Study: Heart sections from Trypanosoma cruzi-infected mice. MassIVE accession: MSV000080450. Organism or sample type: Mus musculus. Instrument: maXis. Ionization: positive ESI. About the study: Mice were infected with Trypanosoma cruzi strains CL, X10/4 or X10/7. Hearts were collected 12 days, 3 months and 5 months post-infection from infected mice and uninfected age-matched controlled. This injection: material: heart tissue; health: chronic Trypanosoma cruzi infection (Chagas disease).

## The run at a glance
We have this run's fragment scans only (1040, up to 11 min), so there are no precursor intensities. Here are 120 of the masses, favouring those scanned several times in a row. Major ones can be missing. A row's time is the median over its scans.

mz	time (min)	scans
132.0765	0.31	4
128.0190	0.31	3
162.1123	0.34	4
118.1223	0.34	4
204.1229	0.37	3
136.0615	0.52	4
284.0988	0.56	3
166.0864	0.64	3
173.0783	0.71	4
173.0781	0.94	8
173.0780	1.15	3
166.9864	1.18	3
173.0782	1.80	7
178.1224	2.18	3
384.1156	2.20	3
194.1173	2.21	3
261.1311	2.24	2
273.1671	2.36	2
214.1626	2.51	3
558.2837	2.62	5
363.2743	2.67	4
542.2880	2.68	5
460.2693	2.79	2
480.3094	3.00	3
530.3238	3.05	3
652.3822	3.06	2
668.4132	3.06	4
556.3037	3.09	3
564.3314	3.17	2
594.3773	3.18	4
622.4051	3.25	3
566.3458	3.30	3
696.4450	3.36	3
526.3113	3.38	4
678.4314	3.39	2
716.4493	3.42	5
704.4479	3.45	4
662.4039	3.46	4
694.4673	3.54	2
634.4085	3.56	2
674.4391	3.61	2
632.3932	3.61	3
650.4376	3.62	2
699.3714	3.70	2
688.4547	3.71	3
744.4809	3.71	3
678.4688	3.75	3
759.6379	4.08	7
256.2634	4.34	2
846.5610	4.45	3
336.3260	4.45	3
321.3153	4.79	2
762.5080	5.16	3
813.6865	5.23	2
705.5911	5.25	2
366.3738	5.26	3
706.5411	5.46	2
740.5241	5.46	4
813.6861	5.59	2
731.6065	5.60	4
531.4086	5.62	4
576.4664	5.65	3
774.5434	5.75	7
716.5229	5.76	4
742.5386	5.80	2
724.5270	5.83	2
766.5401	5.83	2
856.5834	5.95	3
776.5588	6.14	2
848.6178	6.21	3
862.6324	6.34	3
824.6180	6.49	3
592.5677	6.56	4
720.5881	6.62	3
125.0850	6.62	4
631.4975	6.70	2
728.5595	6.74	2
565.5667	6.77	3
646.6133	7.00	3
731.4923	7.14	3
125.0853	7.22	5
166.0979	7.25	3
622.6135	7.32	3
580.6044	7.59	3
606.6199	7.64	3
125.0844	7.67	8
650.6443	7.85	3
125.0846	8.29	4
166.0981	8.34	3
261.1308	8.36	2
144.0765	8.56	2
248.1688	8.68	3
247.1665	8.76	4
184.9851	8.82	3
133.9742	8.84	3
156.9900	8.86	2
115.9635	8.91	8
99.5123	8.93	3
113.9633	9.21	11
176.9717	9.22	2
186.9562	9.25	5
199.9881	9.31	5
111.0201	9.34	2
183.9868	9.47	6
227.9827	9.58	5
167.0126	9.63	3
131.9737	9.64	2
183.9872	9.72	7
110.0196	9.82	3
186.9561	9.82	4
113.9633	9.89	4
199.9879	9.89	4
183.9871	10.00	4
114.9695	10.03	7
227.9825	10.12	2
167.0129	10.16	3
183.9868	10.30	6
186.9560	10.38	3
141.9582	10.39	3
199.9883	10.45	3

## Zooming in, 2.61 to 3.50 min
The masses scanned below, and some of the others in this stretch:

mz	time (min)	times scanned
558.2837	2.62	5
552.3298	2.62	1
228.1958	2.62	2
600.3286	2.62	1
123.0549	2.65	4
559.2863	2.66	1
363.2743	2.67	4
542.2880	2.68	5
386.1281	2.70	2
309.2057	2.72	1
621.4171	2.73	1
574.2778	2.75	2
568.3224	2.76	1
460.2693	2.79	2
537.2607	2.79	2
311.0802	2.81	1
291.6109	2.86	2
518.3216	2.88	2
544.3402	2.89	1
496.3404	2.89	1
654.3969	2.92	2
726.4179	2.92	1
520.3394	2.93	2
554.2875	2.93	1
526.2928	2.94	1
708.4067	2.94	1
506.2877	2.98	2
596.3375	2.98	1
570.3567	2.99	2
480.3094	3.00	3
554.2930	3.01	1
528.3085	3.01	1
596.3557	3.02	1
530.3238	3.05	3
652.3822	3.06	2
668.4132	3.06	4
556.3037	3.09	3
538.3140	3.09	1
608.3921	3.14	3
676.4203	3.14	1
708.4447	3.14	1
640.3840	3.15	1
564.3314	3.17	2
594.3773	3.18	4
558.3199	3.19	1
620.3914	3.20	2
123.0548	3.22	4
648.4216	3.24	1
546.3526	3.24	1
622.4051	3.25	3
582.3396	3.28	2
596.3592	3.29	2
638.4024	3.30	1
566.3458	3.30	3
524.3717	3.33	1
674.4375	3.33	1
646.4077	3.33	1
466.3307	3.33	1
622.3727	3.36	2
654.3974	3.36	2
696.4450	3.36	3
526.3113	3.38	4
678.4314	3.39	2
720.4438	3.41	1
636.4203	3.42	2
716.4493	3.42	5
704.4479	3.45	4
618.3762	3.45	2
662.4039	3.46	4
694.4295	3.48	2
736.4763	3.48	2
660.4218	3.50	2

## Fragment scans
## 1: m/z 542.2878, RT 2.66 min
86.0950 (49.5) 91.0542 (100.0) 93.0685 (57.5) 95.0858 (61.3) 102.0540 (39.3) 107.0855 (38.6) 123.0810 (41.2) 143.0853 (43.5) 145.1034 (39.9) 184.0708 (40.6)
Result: By mass alone: 143.0853 C11H11+, 123.0810 C8H11O+, 107.0855 C8H11+, 102.0540 C4H8NO2+, 95.0858 C7H11+, 91.0542 C7H7+, 86.0950 C5H12N+. Often a marker: 91.0542 (benzyl or tropylium); isomers are possible. No formula scored well. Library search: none.

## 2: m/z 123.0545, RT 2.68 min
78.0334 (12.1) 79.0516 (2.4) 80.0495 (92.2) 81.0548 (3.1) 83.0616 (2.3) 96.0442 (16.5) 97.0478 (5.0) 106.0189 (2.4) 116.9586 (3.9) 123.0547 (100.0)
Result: Likely Nicotinamide, NC(=O)c1cccnc1 (C6H6N2O, [M+H]+). Estimated probability 0.88. Likely class: Pyridines and derivatives.
Structure candidates for C6H6N2O [M+H]+, most likely first:
- 0.88 Nicotinamide, NC(=O)c1cccnc1
- 0.12 something else
Peaks:
- 78.0334: C5H4N+ (CH3NO lost)
- 80.0495: C5H6N+ (HNCO lost)
- 96.0442: C5H6NO+ (HCN lost)
- 123.0547: C6H7N2O+ (precursor)

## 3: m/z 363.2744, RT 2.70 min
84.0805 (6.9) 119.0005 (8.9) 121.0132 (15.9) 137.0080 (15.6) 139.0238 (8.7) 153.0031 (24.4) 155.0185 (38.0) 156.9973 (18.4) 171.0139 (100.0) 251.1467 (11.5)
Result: By mass alone: 84.0805 C5H10N+. No formula scored well. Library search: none.

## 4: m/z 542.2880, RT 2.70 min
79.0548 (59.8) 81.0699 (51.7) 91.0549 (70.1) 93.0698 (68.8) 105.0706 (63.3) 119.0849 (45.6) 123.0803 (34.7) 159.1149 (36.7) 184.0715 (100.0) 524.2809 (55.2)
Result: By mass alone: 123.0803 C8H11O+, 119.0849 C9H11+, 93.0698 C7H9+, 91.0549 C7H7+, 81.0699 C6H9+, 79.0548 C6H7+. Often a marker: 91.0549 (benzyl or tropylium); isomers are possible. No formula scored well. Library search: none.

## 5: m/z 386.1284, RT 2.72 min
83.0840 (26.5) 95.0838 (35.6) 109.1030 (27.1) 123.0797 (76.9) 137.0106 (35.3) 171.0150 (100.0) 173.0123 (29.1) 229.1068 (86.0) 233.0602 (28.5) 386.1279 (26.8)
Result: C18H20N5O3S+; most likely C18H19N5O3S as [M+H]+. No structure assigned. A better scan would help confirm this. Estimated probability 0.92.
Peaks:
- 123.0797: C8H11O+
- 173.0123: C4H5N4O2S+
- 229.1068: C12H13N4O+
- 386.1279: C18H20N5O3S+ (precursor)

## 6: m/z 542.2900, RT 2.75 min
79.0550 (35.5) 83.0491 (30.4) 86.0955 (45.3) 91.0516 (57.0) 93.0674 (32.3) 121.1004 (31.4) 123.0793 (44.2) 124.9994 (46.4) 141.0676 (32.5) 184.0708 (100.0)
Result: By mass alone: 121.1004 C9H13+, 86.0955 C5H12N+, 79.0550 C6H7+. No formula scored well. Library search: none.

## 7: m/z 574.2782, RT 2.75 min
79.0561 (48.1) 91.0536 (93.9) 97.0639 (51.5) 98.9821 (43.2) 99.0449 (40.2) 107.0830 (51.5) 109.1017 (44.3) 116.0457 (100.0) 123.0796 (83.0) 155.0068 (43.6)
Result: Ion formula probably C32H39F3NO5+. A better scan would help confirm this. Estimated probability 0.60.
Structure candidates for C32H38F3NO5 [M+H]+, most likely first:
- 0.11 CCC=CCC=CCC=CCC=CCC=CCC=CCCC(=O)NCC(=O)Oc1cc(C(F)(F)F)ccc1C(=O)O
- 0.89 something else
Peaks:
- 79.0561: C3H8FO+
- 91.0536: C7H7+
- 97.0639: C6H9O+
- 109.1017: C8H13+
- 123.0796: C8H11O+

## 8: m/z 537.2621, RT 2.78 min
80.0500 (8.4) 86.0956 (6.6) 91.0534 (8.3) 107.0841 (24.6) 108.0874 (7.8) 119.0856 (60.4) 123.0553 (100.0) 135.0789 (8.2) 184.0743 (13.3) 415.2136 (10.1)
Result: By mass alone: 119.0856 C9H11+, 91.0534 C7H7+, 86.0956 C5H12N+, 80.0500 C5H6N+. No formula scored well. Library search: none.

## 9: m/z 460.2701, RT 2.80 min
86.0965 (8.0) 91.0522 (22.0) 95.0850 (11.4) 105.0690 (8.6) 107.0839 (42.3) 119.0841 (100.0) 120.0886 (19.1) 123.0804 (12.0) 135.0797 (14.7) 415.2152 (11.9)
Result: Ion formula C26H38NO6+; adduct and structure open. A better scan would help confirm this. Estimated probability 0.93.
Peaks:
- 86.0965: C5H12N+
- 95.0850: C7H11+
- 105.0690: C8H9+
- 119.0841: C9H11+
- 123.0804: C8H11O+
- 135.0797: C9H11O+

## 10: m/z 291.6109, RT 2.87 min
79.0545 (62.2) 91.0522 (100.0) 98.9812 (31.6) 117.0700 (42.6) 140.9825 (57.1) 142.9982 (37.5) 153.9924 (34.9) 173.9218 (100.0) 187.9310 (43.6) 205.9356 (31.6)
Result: By mass alone: 79.0545 C6H7+. No formula scored well. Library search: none.

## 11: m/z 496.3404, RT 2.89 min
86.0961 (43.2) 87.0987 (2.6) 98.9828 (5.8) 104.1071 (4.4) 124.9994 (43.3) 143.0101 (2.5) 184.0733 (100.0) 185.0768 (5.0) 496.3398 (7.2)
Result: Lipid: LPC 16:0 (C24H50NO7P, [M+H]+). The spectrum gives chain length, not branching or attachment site.
Peaks:
- 86.0961: C5H12N+
- 98.9828: H4O4P+
- 104.1071: C5H14NO+
- 496.3398: C24H51NO7P+ (precursor)

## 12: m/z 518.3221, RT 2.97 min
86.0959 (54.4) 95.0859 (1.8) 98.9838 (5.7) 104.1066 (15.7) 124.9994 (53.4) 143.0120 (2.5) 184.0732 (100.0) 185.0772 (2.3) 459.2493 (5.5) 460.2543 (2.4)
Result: Appears at about the same time as scan 11, and the two masses fit one molecule, C24H50NO7P, as [M+H]+ there and [M+Na]+ here. Without that clue: C26H49NO7P+; most likely C26H48NO7P as [M+H]+. No structure assigned. Estimated probability 0.77. Likely class: Glycerophospholipids.
Peaks:
- 86.0959: C5H12N+
- 98.9838: H4O4P+
- 104.1066: C5H14NO+
- 459.2493: C23H40O7P+ (C3H9N lost)

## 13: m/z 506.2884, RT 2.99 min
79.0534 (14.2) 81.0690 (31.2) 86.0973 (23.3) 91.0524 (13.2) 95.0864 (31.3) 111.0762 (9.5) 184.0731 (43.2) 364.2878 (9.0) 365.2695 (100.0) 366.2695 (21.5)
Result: Losses from the precursor: C2H8NO4P to 365.2695. By mass alone: 81.0690 C6H9+, 79.0534 C6H7+. No formula scored well. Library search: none.

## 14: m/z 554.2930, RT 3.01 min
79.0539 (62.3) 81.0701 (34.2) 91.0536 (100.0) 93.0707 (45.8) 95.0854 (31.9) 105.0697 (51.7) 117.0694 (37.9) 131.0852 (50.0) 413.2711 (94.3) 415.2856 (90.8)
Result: Losses from the precursor: C2H8NO4P to 413.2711. By mass alone: 131.0852 C10H11+, 117.0694 C9H9+, 105.0697 C8H9+, 95.0854 C7H11+, 91.0536 C7H7+, 81.0701 C6H9+, 79.0539 C6H7+. Often a marker: 91.0536 (benzyl or tropylium); isomers are possible. No formula scored well. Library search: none.

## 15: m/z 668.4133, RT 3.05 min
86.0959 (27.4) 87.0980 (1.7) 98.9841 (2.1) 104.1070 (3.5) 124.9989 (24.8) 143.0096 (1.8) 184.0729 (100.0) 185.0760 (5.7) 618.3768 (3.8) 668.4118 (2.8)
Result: Ion formula probably C32H63NO11P+. Another ion of the same compound would help confirm this. Estimated probability 0.87.
Peaks:
- 86.0959: C5H12N+
- 668.4118: C32H63NO11P+ (precursor)

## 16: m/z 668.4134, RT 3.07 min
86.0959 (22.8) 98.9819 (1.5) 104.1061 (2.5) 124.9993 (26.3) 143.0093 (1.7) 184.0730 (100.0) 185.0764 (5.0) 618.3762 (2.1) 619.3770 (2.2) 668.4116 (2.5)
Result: Ion formula probably C32H63NO11P+. Another ion of the same compound would help confirm this. Estimated probability 0.67.
Peaks:
- 86.0959: C5H12N+

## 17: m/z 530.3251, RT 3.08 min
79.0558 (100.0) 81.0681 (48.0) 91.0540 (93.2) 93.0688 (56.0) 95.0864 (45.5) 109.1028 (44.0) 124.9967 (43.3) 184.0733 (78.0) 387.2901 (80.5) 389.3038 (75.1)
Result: Ion formula C27H49NO7P+; adduct and structure open. A better scan would help confirm this. Estimated probability 0.94.
Peaks:
- 91.0540: C7H7+
- 93.0688: C7H9+
- 387.2901: C25H39O3+
- 389.3038: C25H41O3+

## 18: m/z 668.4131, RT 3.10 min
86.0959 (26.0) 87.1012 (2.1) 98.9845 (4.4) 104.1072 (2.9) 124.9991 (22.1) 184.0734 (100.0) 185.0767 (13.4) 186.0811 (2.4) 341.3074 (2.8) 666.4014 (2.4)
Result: Ion formula probably C32H63NO11P+. Another ion of the same compound would help confirm this. Estimated probability 0.84.
Peaks:
- 86.0959: C5H12N+
- 98.9845: H4O4P+

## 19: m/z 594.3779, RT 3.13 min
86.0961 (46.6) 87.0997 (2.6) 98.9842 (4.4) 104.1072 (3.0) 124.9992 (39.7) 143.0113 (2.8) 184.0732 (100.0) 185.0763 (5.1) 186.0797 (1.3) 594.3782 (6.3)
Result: Likely the lipid PC 21:1;O (C29H57NO9P, [M]+). Estimated probability 0.84.
Peaks:
- 86.0961: C5H12N+
- 98.9842: H4O4P+
- 594.3782: C29H57NO9P+ (precursor)

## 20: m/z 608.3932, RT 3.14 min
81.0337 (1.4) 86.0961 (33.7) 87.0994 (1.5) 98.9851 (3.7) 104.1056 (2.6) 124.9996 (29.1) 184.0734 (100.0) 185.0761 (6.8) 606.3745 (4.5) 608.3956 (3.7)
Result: A weak lead: PC 22:1;O, C30H58NO9P, [M+H]+. Estimated probability 0.65.
Peaks:
- 86.0961: C5H12N+
- 608.3956: C30H59NO9P+ (precursor)

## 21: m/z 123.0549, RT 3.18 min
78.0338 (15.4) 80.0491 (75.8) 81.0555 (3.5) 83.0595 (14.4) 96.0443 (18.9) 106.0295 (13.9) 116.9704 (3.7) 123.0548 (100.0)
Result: Likely Nicotinamide, NC(=O)c1cccnc1 (C6H6N2O, [M+H]+). Estimated probability 0.89. Likely class: Pyridines and derivatives.
Structure candidates for C6H6N2O [M+H]+, most likely first:
- 0.89 Nicotinamide, NC(=O)c1cccnc1
- 0.11 something else
Peaks:
- 78.0338: C5H4N+ (CH3NO lost)
- 80.0491: C5H6N+ (HNCO lost)
- 96.0443: C5H6NO+ (HCN lost)
- 123.0548: C6H7N2O+ (precursor)

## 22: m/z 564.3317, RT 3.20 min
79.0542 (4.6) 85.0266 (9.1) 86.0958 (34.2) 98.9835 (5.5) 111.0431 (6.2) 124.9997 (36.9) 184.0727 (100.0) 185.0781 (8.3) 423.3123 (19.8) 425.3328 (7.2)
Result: Ion formula probably C27H51NO9P+. Estimated probability 0.76. Likely class: Glycerophospholipids.
Peaks:
- 79.0542: C6H7+
- 86.0958: C5H12N+
- 98.9835: H4O4P+
- 111.0431: C6H7O2+

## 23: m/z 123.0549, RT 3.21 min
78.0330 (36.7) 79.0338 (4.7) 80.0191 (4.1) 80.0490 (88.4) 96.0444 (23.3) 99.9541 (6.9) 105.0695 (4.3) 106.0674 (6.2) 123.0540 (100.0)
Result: Likely Nicotinamide, NC(=O)c1cccnc1 (C6H6N2O, [M+H]+). Estimated probability 0.88. Likely class: Pyridines and derivatives.
Structure candidates for C6H6N2O [M+H]+, most likely first:
- 0.88 Nicotinamide, NC(=O)c1cccnc1
- 0.12 something else
Peaks:
- 78.0330: C5H4N+ (CH3NO lost)
- 80.0490: C5H6N+ (HNCO lost)
- 96.0444: C5H6NO+ (HCN lost)
- 123.0540: C6H7N2O+ (precursor)

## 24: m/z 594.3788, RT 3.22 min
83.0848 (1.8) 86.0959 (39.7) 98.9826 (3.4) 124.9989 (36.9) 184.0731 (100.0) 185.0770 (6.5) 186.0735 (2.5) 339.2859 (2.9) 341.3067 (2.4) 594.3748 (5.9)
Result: A weak lead: PC 21:1;O, C29H56NO9P, [M+H]+. Estimated probability 0.52.
Peaks:
- 86.0959: C5H12N+
- 594.3748: C29H57NO9P+ (precursor)

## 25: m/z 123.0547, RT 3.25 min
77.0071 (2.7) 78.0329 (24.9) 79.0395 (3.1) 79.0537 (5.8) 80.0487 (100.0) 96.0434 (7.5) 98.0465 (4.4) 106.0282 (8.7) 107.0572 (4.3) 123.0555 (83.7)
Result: Likely Nicotinamide, NC(=O)c1cccnc1 (C6H6N2O, [M+H]+). Estimated probability 0.89. Likely class: Pyridines and derivatives.
Structure candidates for C6H6N2O [M+H]+, most likely first:
- 0.89 Nicotinamide, NC(=O)c1cccnc1
- 0.11 something else
Peaks:
- 78.0329: C5H4N+ (CH3NO lost)
- 80.0487: C5H6N+ (HNCO lost)
- 96.0434: C5H6NO+ (HCN lost)
- 106.0282: C6H4NO+ (NH3 lost)
- 123.0555: C6H7N2O+ (precursor)

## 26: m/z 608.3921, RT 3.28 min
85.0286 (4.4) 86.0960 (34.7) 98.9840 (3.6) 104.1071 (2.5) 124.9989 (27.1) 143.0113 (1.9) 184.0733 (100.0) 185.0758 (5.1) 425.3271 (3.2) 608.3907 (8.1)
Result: A weak lead: PC 22:1;O, C30H58NO9P, [M+H]+. Estimated probability 0.65.
Peaks:
- 85.0286: C4H5O2+
- 86.0960: C5H12N+
- 608.3907: C30H59NO9P+ (precursor)

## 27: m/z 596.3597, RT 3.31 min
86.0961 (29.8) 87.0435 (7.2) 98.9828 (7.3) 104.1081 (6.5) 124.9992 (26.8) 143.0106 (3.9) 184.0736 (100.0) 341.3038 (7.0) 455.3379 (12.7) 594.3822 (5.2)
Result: Ion formula probably C28H55NO10P+. Estimated probability 0.87. Likely class: Glycerophospholipids.
Peaks:
- 86.0961: C5H12N+
- 87.0435: C4H7O2+
- 98.9828: H4O4P+
- 341.3038: C21H41O3+
- 455.3379: C26H47O6+

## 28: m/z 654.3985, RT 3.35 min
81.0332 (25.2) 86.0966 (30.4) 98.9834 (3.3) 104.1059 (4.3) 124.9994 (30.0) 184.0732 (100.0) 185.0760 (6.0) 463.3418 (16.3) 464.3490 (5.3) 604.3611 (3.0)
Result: Ion formula probably C31H61NO11P+. Another ion of the same compound would help confirm this. Estimated probability 0.80.
Peaks:
- 81.0332: C5H5O+
- 86.0966: C5H12N+
- 104.1059: C5H14NO+
- 463.3418: C28H47O5+
- 464.3490: C24H51NO5P+

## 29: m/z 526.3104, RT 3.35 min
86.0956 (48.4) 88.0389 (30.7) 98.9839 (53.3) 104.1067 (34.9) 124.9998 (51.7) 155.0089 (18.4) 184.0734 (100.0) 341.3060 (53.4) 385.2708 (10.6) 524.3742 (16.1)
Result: Likely the lipid LPS 18:0 (C24H48NO9P, [M+H]+). A better scan would help confirm this. Estimated probability 0.78.
Peaks:
- 86.0956: C5H12N+
- 88.0389: C3H6NO2+
- 98.9839: H4O4P+
- 104.1067: C5H14NO+
- 155.0089: C3H8O5P+
- 385.2708: C18H42O6P+

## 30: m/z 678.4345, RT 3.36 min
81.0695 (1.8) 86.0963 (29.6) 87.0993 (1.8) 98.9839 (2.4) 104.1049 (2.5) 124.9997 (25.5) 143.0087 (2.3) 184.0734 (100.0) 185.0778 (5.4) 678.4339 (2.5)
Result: By mass alone: 86.0963 C5H12N+. Ranked ion formulas (unconfirmed): C39H61NNaO7+, score 0.10. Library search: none.

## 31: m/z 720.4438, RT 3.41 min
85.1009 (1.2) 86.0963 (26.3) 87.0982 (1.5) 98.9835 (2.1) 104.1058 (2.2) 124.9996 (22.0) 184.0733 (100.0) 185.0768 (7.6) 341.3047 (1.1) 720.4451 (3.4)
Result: Likely the lipid PC 28:3;O3 (C36H66NO11P, [M+H]+). Estimated probability 0.74.
Peaks:
- 86.0963: C5H12N+
- 720.4451: C36H67NO11P+ (precursor)

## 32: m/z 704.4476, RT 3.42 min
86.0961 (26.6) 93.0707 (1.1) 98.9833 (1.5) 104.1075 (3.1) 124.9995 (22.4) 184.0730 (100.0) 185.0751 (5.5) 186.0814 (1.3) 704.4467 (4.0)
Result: A weak lead: PC 28:3;O2, C36H66NO10P, [M+H]+. Estimated probability 0.66.
Peaks:
- 86.0961: C5H12N+
- 704.4467: C36H67NO10P+ (precursor)

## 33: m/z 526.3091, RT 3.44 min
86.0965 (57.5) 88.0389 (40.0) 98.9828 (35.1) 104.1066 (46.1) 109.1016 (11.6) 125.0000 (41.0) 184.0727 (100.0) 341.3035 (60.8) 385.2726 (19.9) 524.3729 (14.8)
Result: Likely the lipid LPS 18:0 (C24H48NO9P, [M+H]+). Estimated probability 0.80.
Peaks:
- 86.0965: C5H12N+
- 88.0389: C3H6NO2+
- 98.9828: H4O4P+
- 104.1066: C5H14NO+
- 109.1016: C8H13+
- 341.3035: C21H41O3+

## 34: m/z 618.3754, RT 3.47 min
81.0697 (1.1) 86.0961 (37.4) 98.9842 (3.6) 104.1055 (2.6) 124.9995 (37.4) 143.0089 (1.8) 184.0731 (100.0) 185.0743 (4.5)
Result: Ion formula probably C31H57NO9P+. Estimated probability 0.62.
Peaks:
- 86.0961: C5H12N+

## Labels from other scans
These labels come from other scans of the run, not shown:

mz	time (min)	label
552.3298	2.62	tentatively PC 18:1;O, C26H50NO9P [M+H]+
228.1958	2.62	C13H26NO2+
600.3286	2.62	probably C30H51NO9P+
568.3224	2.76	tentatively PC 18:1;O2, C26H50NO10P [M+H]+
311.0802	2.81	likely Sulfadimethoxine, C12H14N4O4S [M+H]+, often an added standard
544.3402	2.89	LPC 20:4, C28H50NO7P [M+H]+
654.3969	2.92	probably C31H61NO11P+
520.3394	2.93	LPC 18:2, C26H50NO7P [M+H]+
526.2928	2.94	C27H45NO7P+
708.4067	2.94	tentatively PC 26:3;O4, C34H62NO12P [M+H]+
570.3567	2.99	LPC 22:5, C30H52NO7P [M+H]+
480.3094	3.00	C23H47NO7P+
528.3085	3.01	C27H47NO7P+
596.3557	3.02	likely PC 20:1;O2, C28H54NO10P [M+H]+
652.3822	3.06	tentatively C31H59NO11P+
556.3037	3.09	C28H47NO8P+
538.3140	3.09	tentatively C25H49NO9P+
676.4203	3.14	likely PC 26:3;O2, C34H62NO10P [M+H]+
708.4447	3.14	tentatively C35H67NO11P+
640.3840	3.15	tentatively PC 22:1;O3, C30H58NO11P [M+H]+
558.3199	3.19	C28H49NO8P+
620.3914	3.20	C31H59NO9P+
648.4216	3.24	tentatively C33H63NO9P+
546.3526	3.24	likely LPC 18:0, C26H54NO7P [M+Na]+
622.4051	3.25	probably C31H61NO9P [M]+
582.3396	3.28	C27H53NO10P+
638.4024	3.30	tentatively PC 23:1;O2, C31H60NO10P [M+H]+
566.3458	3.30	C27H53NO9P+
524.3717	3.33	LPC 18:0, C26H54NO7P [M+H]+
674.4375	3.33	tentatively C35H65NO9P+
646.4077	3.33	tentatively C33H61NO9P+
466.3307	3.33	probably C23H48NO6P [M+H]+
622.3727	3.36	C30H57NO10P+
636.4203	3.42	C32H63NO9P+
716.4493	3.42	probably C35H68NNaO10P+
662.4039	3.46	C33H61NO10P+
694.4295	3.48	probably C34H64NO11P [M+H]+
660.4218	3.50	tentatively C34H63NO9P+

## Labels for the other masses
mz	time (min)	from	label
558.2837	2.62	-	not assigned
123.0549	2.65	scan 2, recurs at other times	likely Nicotinamide, C6H6N2O [M+H]+ (perhaps background, or a peak's tail)
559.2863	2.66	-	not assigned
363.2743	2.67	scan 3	not assigned
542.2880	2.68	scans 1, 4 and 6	not assigned
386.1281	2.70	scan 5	probably C18H19N5O3S [M+H]+
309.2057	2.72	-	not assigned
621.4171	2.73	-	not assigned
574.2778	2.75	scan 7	tentatively C32H39F3NO5+
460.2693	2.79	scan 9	probably C26H38NO6+
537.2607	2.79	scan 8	not assigned
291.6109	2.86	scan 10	not assigned
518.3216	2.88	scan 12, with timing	probably C26H48NO7P [M+H]+, though it may just be [M+Na]+ of the molecule that gives 496.3404 (LPC 16:0)
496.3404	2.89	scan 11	LPC 16:0, C24H50NO7P [M+H]+
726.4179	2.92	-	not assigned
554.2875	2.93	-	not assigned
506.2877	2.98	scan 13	not assigned
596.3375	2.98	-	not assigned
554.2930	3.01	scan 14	not assigned
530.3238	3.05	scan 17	probably C27H49NO7P+
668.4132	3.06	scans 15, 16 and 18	tentatively C32H63NO11P+
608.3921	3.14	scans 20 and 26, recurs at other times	tentatively PC 22:1;O, C30H58NO9P [M+H]+ (perhaps background, or a peak's tail)
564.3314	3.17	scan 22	tentatively C27H51NO9P+
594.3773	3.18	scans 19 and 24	likely PC 21:1;O, C29H57NO9P [M]+
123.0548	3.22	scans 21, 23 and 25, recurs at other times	likely Nicotinamide, C6H6N2O [M+H]+ (perhaps background, or a peak's tail)
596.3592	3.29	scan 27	tentatively C28H55NO10P+
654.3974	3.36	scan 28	tentatively C31H61NO11P+
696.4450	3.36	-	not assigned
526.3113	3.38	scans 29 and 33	likely LPS 18:0, C24H48NO9P [M+H]+
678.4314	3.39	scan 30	not assigned
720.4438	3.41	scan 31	likely PC 28:3;O3, C36H66NO11P [M+H]+
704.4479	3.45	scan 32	tentatively PC 28:3;O2, C36H66NO10P [M+H]+
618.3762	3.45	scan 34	tentatively C31H57NO9P+
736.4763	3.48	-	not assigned